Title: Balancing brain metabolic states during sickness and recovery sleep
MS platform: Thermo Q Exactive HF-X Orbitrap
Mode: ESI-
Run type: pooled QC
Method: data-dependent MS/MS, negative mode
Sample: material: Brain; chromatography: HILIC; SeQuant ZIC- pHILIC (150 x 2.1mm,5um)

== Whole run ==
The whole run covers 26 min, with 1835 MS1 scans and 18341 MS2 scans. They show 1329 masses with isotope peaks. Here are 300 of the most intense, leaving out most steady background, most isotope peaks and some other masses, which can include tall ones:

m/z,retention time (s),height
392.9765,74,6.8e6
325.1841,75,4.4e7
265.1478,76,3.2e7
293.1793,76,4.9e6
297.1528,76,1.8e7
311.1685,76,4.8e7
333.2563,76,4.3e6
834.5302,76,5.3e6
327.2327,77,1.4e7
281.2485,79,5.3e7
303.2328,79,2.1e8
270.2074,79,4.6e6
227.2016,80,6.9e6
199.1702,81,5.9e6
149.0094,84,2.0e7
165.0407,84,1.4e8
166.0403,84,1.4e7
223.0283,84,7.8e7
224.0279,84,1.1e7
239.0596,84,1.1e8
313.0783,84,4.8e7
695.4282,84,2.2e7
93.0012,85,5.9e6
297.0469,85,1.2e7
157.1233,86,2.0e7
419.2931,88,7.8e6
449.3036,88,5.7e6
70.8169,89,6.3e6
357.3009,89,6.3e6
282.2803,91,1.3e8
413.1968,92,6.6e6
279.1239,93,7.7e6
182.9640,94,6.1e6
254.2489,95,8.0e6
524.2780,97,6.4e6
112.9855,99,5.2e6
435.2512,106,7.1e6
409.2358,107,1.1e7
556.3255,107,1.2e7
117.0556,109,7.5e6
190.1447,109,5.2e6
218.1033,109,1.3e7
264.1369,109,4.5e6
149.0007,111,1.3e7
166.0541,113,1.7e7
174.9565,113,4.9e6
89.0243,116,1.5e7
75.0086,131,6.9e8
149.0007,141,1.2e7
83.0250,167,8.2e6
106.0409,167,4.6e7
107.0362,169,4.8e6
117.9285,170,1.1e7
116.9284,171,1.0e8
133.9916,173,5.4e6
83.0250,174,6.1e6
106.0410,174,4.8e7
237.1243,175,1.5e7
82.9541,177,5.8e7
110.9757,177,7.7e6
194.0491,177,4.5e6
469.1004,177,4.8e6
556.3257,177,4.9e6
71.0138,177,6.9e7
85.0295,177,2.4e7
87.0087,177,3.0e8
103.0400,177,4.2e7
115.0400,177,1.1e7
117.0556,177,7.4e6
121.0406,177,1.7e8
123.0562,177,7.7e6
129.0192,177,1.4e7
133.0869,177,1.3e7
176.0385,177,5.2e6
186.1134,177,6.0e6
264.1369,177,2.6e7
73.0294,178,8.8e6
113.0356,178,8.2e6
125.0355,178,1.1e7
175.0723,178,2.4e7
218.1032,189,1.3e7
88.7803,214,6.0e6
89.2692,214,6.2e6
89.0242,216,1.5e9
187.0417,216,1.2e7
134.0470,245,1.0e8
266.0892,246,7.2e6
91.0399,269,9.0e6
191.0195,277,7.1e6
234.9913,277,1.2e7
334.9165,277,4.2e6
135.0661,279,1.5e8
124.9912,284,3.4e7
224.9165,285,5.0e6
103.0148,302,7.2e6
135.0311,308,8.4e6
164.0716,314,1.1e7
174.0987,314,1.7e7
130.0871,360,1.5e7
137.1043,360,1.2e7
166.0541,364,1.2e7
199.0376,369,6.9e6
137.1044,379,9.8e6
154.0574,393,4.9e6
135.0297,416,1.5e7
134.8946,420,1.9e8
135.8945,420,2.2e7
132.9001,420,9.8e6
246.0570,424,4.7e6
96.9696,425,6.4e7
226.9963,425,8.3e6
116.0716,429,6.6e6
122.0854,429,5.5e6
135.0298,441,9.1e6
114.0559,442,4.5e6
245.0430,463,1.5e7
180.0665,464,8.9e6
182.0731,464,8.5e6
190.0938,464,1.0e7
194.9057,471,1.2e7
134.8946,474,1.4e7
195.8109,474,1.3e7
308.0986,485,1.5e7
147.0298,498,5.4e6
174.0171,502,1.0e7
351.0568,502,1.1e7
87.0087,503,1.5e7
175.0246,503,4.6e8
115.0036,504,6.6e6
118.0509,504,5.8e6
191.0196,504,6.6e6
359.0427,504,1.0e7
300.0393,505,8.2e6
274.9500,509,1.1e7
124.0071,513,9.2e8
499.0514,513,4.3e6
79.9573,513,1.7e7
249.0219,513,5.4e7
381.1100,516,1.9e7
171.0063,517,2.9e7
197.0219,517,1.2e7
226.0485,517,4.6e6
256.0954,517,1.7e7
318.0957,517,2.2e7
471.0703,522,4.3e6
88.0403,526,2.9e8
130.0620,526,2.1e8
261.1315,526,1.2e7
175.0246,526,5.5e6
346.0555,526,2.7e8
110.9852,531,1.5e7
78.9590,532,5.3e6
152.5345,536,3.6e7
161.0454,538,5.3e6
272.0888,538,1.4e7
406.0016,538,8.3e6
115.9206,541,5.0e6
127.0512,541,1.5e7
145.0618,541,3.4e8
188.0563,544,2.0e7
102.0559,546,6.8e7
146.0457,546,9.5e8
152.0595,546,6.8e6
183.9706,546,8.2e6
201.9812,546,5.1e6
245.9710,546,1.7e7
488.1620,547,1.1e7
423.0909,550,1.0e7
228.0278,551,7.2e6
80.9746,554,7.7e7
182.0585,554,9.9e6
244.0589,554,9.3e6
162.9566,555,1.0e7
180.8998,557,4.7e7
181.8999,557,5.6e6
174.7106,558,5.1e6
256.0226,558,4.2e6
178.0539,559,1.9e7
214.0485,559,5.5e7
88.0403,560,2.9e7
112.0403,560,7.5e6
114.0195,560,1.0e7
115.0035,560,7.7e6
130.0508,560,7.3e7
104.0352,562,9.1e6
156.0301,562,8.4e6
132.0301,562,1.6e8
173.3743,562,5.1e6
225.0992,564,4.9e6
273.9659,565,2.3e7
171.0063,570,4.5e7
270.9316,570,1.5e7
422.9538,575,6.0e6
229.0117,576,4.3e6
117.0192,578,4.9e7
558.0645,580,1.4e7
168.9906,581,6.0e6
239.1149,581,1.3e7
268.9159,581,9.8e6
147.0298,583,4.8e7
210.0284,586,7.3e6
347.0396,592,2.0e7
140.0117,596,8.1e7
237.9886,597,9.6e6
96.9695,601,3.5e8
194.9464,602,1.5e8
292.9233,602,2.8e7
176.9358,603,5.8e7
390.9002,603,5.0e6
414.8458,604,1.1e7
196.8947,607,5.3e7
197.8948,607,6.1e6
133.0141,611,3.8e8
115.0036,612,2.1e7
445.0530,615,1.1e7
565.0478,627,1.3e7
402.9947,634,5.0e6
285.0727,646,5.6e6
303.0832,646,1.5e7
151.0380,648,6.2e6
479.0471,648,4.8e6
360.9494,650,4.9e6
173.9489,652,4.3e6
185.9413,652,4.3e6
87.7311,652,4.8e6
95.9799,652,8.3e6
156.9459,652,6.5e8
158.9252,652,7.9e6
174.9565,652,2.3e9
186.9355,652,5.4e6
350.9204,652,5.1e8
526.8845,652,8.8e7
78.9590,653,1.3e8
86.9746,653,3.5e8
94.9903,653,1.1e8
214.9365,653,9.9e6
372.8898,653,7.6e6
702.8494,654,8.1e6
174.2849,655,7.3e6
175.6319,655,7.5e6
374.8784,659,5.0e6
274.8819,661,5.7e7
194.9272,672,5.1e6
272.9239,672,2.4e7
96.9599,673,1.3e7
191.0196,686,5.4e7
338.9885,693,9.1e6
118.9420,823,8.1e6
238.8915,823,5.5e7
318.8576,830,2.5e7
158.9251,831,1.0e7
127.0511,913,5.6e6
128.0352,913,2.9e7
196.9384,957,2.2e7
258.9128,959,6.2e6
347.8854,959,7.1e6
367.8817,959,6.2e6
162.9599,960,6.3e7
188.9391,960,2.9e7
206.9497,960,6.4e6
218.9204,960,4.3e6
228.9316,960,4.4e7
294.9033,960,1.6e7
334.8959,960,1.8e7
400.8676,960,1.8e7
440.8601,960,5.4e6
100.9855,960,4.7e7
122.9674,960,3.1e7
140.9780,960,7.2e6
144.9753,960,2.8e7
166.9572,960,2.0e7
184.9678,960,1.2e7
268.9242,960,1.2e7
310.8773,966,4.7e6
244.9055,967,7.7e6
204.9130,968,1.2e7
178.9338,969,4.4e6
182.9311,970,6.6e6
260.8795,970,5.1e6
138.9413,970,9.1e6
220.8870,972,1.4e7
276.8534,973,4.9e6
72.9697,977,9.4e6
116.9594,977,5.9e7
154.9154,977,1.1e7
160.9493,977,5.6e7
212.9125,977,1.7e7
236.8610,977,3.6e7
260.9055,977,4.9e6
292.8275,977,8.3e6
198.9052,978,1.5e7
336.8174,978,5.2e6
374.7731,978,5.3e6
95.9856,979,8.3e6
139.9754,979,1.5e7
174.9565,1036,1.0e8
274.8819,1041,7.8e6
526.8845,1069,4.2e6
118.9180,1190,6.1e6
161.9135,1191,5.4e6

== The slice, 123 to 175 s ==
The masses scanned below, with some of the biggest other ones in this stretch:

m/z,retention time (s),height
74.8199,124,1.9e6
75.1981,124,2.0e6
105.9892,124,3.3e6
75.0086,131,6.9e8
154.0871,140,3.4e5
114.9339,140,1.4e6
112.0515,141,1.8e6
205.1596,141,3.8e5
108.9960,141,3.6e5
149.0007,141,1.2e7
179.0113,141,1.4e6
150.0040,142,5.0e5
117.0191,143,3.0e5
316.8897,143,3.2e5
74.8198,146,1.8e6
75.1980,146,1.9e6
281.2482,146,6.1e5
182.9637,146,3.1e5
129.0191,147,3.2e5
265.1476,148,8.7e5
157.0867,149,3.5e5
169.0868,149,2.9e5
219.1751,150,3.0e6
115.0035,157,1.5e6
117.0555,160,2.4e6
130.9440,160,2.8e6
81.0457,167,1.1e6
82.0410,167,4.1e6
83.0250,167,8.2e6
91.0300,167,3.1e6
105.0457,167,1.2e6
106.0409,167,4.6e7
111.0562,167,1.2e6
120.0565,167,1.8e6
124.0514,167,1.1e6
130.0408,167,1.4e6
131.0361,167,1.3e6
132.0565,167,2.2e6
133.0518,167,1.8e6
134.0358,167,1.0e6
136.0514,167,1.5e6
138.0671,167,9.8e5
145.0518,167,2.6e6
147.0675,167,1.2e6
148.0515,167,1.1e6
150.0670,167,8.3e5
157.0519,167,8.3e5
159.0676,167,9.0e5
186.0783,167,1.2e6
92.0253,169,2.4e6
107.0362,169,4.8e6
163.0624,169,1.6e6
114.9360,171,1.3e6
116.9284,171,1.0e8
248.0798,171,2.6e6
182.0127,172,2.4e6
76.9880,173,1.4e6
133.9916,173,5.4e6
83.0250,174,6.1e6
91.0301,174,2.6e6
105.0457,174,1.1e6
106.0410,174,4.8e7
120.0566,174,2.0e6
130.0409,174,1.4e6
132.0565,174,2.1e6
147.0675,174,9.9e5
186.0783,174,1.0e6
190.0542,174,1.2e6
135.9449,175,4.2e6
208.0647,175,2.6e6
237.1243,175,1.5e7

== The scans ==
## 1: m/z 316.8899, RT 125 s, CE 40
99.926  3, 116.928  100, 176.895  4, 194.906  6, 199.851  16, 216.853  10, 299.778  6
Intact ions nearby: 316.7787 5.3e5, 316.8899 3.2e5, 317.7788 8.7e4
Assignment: Likely inorganic or metal-containing ion. The spectrum may be mixed.

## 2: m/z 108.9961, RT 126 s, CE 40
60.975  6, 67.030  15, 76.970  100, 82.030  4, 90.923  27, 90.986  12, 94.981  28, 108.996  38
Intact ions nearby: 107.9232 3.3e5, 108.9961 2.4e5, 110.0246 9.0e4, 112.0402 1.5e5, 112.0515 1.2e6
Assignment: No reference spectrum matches. No formula scored well. Precursor loses H2O to 90.986, CH4O to 76.970.

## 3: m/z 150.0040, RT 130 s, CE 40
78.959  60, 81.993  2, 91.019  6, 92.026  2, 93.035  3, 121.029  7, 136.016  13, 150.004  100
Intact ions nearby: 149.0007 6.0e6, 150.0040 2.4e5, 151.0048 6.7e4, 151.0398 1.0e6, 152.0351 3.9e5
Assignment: Best ion formula, uncertain: C4H6O4P-. What was isolated is the M+1 isotope of that ion.

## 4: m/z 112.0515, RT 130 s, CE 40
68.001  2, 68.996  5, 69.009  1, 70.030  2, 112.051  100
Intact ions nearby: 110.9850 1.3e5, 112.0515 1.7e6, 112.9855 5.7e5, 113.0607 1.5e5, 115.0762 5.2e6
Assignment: Ion formula C4H6N3O-; adduct and structure open.

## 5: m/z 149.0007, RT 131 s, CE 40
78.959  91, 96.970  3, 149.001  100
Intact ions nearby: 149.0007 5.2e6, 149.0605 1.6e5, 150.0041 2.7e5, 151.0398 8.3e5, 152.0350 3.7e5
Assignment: Ion C4H6O4P-, likely [M-H]- of C4H7O4P; structure open.

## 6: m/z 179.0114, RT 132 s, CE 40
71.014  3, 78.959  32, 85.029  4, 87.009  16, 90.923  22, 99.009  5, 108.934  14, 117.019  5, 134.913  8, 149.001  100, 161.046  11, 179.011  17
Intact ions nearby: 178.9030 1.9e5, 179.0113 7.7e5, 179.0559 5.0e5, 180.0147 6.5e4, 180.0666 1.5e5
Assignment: Best ion formula, uncertain: C5H8O5P-.
Ranked candidates for C5H9O5P [M-H]-: 25% O=P12OCC(CO)(CO1)CO2; 75% not listed

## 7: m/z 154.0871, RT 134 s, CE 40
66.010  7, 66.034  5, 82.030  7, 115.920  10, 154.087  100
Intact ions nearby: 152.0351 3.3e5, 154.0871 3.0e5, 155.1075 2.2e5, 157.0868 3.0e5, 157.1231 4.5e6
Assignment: Ion C8H12NO2-, likely [M-H]- of C8H13NO2; structure open.

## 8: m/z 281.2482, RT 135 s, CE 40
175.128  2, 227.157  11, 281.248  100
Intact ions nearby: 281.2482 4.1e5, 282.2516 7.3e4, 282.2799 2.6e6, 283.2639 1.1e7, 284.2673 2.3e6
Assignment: Ion formula C18H33O2-; adduct and structure open. A better scan would help confirm this.

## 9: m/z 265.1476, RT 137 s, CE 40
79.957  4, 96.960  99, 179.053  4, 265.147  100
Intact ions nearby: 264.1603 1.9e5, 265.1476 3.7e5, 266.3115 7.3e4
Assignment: Ion C12H25O4S-, likely [M-H]- of C12H26O4S; structure open. Likely class: Organic sulfuric acids and derivatives.

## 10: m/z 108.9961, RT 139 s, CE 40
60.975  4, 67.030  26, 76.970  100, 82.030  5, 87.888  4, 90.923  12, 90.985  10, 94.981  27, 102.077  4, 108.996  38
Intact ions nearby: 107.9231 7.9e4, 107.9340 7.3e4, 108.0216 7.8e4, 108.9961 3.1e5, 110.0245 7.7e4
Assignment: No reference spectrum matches. No formula scored well. Precursor loses H2O to 90.985, CH4O to 76.970.

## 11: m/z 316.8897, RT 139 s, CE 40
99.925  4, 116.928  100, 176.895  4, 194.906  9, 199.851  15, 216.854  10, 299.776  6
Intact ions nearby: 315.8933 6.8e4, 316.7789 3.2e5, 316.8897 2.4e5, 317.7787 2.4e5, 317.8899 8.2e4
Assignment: Likely inorganic or metal-containing ion. The spectrum may be mixed.

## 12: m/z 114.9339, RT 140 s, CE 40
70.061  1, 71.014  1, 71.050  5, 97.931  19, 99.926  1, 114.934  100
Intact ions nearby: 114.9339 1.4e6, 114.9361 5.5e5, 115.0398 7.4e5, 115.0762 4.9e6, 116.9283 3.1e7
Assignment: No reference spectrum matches. No formula scored well. The spectrum may be mixed.

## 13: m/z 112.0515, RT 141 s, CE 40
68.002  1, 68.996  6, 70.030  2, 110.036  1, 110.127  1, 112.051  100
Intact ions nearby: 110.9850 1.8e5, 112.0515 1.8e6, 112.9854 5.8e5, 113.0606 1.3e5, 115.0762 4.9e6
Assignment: Ion formula C4H6N3O-; adduct and structure open.

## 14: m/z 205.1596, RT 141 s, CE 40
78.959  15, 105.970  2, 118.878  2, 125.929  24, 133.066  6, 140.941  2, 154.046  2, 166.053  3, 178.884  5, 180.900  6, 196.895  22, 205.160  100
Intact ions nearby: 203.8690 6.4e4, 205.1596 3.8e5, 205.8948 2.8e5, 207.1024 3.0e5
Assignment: Best ion formula, uncertain: C14H21O-. This spectrum alone may not be enough to confirm it.

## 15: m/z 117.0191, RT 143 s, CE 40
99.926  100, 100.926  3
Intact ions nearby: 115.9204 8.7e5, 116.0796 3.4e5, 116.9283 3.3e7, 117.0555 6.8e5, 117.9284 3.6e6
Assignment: Ion formula C4H5O4-; adduct and structure open. The spectrum may be mixed.

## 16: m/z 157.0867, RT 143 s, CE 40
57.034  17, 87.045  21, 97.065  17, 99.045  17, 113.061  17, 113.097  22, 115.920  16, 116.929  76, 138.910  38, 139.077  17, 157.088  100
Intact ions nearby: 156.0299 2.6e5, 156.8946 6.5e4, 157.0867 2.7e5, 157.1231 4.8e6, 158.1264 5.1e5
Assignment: Best ion formula, uncertain: C8H13O3-. The spectrum may be mixed.

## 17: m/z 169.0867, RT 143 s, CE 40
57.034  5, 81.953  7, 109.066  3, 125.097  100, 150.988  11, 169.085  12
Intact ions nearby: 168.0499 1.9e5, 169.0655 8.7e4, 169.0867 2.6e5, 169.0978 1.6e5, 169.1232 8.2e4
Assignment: Ion C9H13O3-, likely [M-H]- of C9H14O3; structure open.
Ranked candidates for C9H14O3 [M-H]-: 6% 1,2,2-trimethyl-4-oxocyclopentane-1-carboxylic acid, CC1(C)CC(=O)CC1(C)C(=O)O; 6% CC(=O)C1CC(C(=O)O)C1(C)C; 3% 2,2-dimethyl-4-oxocyclohexane-1-carboxylic acid, CC1(C)CC(=O)CCC1C(=O)O; 85% not listed

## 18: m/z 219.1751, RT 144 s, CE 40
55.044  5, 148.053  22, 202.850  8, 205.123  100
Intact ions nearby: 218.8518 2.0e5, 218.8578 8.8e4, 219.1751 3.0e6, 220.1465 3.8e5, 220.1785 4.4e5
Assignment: Best ion formula, uncertain: C15H23O-. Much of the strong signal is not assigned to this ion.

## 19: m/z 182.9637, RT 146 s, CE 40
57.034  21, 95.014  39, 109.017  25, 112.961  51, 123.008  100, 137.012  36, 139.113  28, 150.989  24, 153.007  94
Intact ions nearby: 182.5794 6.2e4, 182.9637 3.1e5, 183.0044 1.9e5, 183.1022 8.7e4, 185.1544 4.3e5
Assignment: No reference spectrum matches. No formula scored well. The spectrum may be mixed.

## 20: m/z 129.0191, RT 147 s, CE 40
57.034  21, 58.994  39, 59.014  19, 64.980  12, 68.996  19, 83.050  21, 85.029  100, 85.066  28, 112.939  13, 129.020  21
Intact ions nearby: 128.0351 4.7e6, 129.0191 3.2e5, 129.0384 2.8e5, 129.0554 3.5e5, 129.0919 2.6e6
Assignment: Ion formula C5H5O4-; adduct and structure open.

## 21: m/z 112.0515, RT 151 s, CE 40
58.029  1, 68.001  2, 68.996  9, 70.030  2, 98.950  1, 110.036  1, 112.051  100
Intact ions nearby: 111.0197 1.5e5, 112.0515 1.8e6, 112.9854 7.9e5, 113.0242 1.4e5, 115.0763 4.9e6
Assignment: Ion formula C4H6N3O-; adduct and structure open.

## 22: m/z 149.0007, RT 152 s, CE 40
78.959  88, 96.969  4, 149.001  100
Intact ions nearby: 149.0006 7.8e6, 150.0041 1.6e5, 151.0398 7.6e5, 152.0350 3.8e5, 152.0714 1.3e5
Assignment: Best ion formula, uncertain: C4H6O4P-.
Ranked candidates for C4H7O4P [M-H]-: 21% cyclobuten-1-yl dihydrogen phosphate, O=P(O)(O)OC1=CCC1; 11% buta-1,3-dien-2-yl dihydrogen phosphate, C=CC(=C)OP(=O)(O)O; 4% O=P1(O)OCC=CCO1; 3% but-2-ynyl dihydrogen phosphate, CC#CCOP(=O)(O)O (in silico); 61% not listed

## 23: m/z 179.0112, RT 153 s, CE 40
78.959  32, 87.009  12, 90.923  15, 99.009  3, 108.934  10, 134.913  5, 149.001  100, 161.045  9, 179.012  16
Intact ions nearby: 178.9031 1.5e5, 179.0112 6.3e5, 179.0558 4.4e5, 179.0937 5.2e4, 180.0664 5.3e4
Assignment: Best ion formula, uncertain: C5H8O5P-. The spectrum may be mixed.
Ranked candidates for C5H9O5P [M-H]-: 25% O=P12OCC(CO)(CO1)CO2; 75% not listed

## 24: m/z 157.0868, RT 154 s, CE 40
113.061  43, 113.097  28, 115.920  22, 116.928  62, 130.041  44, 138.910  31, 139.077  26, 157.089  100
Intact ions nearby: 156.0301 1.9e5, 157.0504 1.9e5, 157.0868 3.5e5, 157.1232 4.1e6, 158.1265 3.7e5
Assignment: Ion formula C8H13O3-; adduct and structure open. The spectrum may be mixed.

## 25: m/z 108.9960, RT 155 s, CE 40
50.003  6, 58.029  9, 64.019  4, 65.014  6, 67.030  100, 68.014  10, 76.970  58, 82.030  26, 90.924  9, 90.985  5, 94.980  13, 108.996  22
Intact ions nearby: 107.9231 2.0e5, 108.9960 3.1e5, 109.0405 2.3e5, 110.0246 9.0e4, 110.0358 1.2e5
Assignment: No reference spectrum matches. No formula scored well. Precursor loses CH4O to 76.970.

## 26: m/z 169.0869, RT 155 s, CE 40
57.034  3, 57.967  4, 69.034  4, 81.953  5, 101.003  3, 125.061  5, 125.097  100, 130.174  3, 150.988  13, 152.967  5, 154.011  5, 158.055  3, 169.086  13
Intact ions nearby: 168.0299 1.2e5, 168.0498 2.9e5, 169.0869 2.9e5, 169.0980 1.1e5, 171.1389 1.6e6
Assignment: Ion C9H13O3-, likely [M-H]- of C9H14O3; structure open. A better scan would help confirm this.
Ranked candidates for C9H14O3 [M-H]-: 11% 1,2,2-trimethyl-4-oxocyclopentane-1-carboxylic acid, CC1(C)CC(=O)CC1(C)C(=O)O; 6% CC(=O)C1CC(C(=O)O)C1(C)C; 3% 2,2-dimethyl-4-oxocyclohexane-1-carboxylic acid, CC1(C)CC(=O)CCC1C(=O)O; 80% not listed

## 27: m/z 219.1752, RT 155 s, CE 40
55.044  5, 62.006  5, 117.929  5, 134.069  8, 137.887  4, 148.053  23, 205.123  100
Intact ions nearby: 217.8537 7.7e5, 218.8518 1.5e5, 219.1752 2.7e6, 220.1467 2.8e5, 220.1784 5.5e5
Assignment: Best ion formula, uncertain: C15H23O-. Much of the strong signal is not assigned to this ion.

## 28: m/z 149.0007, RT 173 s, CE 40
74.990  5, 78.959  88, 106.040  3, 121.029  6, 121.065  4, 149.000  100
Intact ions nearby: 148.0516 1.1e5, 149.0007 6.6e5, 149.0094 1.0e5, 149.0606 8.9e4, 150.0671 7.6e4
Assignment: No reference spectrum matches. Candidate ion formulas, none certain: C4H6O4P- 0.28.

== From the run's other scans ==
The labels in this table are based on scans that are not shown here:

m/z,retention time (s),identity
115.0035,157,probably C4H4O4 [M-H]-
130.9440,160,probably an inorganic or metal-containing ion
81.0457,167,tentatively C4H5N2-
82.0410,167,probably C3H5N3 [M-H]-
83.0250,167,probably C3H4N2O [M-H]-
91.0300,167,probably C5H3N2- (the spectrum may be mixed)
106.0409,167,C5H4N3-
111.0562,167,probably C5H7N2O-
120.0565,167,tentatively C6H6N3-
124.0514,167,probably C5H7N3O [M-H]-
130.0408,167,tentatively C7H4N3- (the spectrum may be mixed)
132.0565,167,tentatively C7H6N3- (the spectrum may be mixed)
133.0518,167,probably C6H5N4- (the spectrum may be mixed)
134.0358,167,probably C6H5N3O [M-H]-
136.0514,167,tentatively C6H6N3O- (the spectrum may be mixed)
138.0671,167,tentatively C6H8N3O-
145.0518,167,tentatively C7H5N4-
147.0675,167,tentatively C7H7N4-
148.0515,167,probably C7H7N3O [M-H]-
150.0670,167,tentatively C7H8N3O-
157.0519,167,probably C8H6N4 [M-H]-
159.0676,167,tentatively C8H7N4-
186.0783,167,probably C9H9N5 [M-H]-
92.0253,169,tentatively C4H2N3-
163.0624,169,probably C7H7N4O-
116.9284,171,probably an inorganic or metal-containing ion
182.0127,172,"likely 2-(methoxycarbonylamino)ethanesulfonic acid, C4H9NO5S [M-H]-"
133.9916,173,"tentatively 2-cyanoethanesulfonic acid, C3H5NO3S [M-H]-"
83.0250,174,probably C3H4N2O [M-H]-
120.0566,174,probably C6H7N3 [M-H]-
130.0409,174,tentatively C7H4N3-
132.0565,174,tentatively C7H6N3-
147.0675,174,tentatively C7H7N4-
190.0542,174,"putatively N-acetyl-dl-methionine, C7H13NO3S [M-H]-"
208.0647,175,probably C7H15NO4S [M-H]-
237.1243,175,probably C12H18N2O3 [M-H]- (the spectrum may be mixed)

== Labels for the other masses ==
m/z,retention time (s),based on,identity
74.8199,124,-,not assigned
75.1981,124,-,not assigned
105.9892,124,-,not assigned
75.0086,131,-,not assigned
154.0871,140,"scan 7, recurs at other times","probably C8H13NO2 [M-H]- (perhaps background, or a peak's tail)"
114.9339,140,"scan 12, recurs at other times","not assigned (perhaps background, or a peak's tail)"
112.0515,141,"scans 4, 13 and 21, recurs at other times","C4H6N3O- (perhaps background, or a peak's tail)"
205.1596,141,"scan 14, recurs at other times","tentatively C14H21O- (perhaps background, or a peak's tail)"
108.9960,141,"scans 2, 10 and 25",not assigned
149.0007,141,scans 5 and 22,probably C4H7O4P [M-H]-
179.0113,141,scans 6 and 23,tentatively C5H8O5P-
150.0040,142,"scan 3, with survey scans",probably an isotope peak of 149.0007
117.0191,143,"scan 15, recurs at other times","probably C4H5O4- (the spectrum may be mixed) (perhaps background, or a peak's tail)"
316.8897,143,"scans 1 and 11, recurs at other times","probably an inorganic or metal-containing ion (perhaps background, or a peak's tail)"
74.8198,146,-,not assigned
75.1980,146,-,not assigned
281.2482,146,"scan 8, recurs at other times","probably C18H33O2- (perhaps background, or a peak's tail)"
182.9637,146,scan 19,not assigned
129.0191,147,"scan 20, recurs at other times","C5H5O4- (perhaps background, or a peak's tail)"
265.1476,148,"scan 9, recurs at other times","probably C12H26O4S [M-H]- (perhaps background, or a peak's tail)"
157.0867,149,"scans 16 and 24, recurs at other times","tentatively C8H13O3- (the spectrum may be mixed) (perhaps background, or a peak's tail)"
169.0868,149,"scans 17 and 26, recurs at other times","probably C9H14O3 [M-H]- (perhaps background, or a peak's tail)"
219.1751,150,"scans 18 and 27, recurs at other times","tentatively C15H23O- (the spectrum may be mixed) (perhaps background, or a peak's tail)"
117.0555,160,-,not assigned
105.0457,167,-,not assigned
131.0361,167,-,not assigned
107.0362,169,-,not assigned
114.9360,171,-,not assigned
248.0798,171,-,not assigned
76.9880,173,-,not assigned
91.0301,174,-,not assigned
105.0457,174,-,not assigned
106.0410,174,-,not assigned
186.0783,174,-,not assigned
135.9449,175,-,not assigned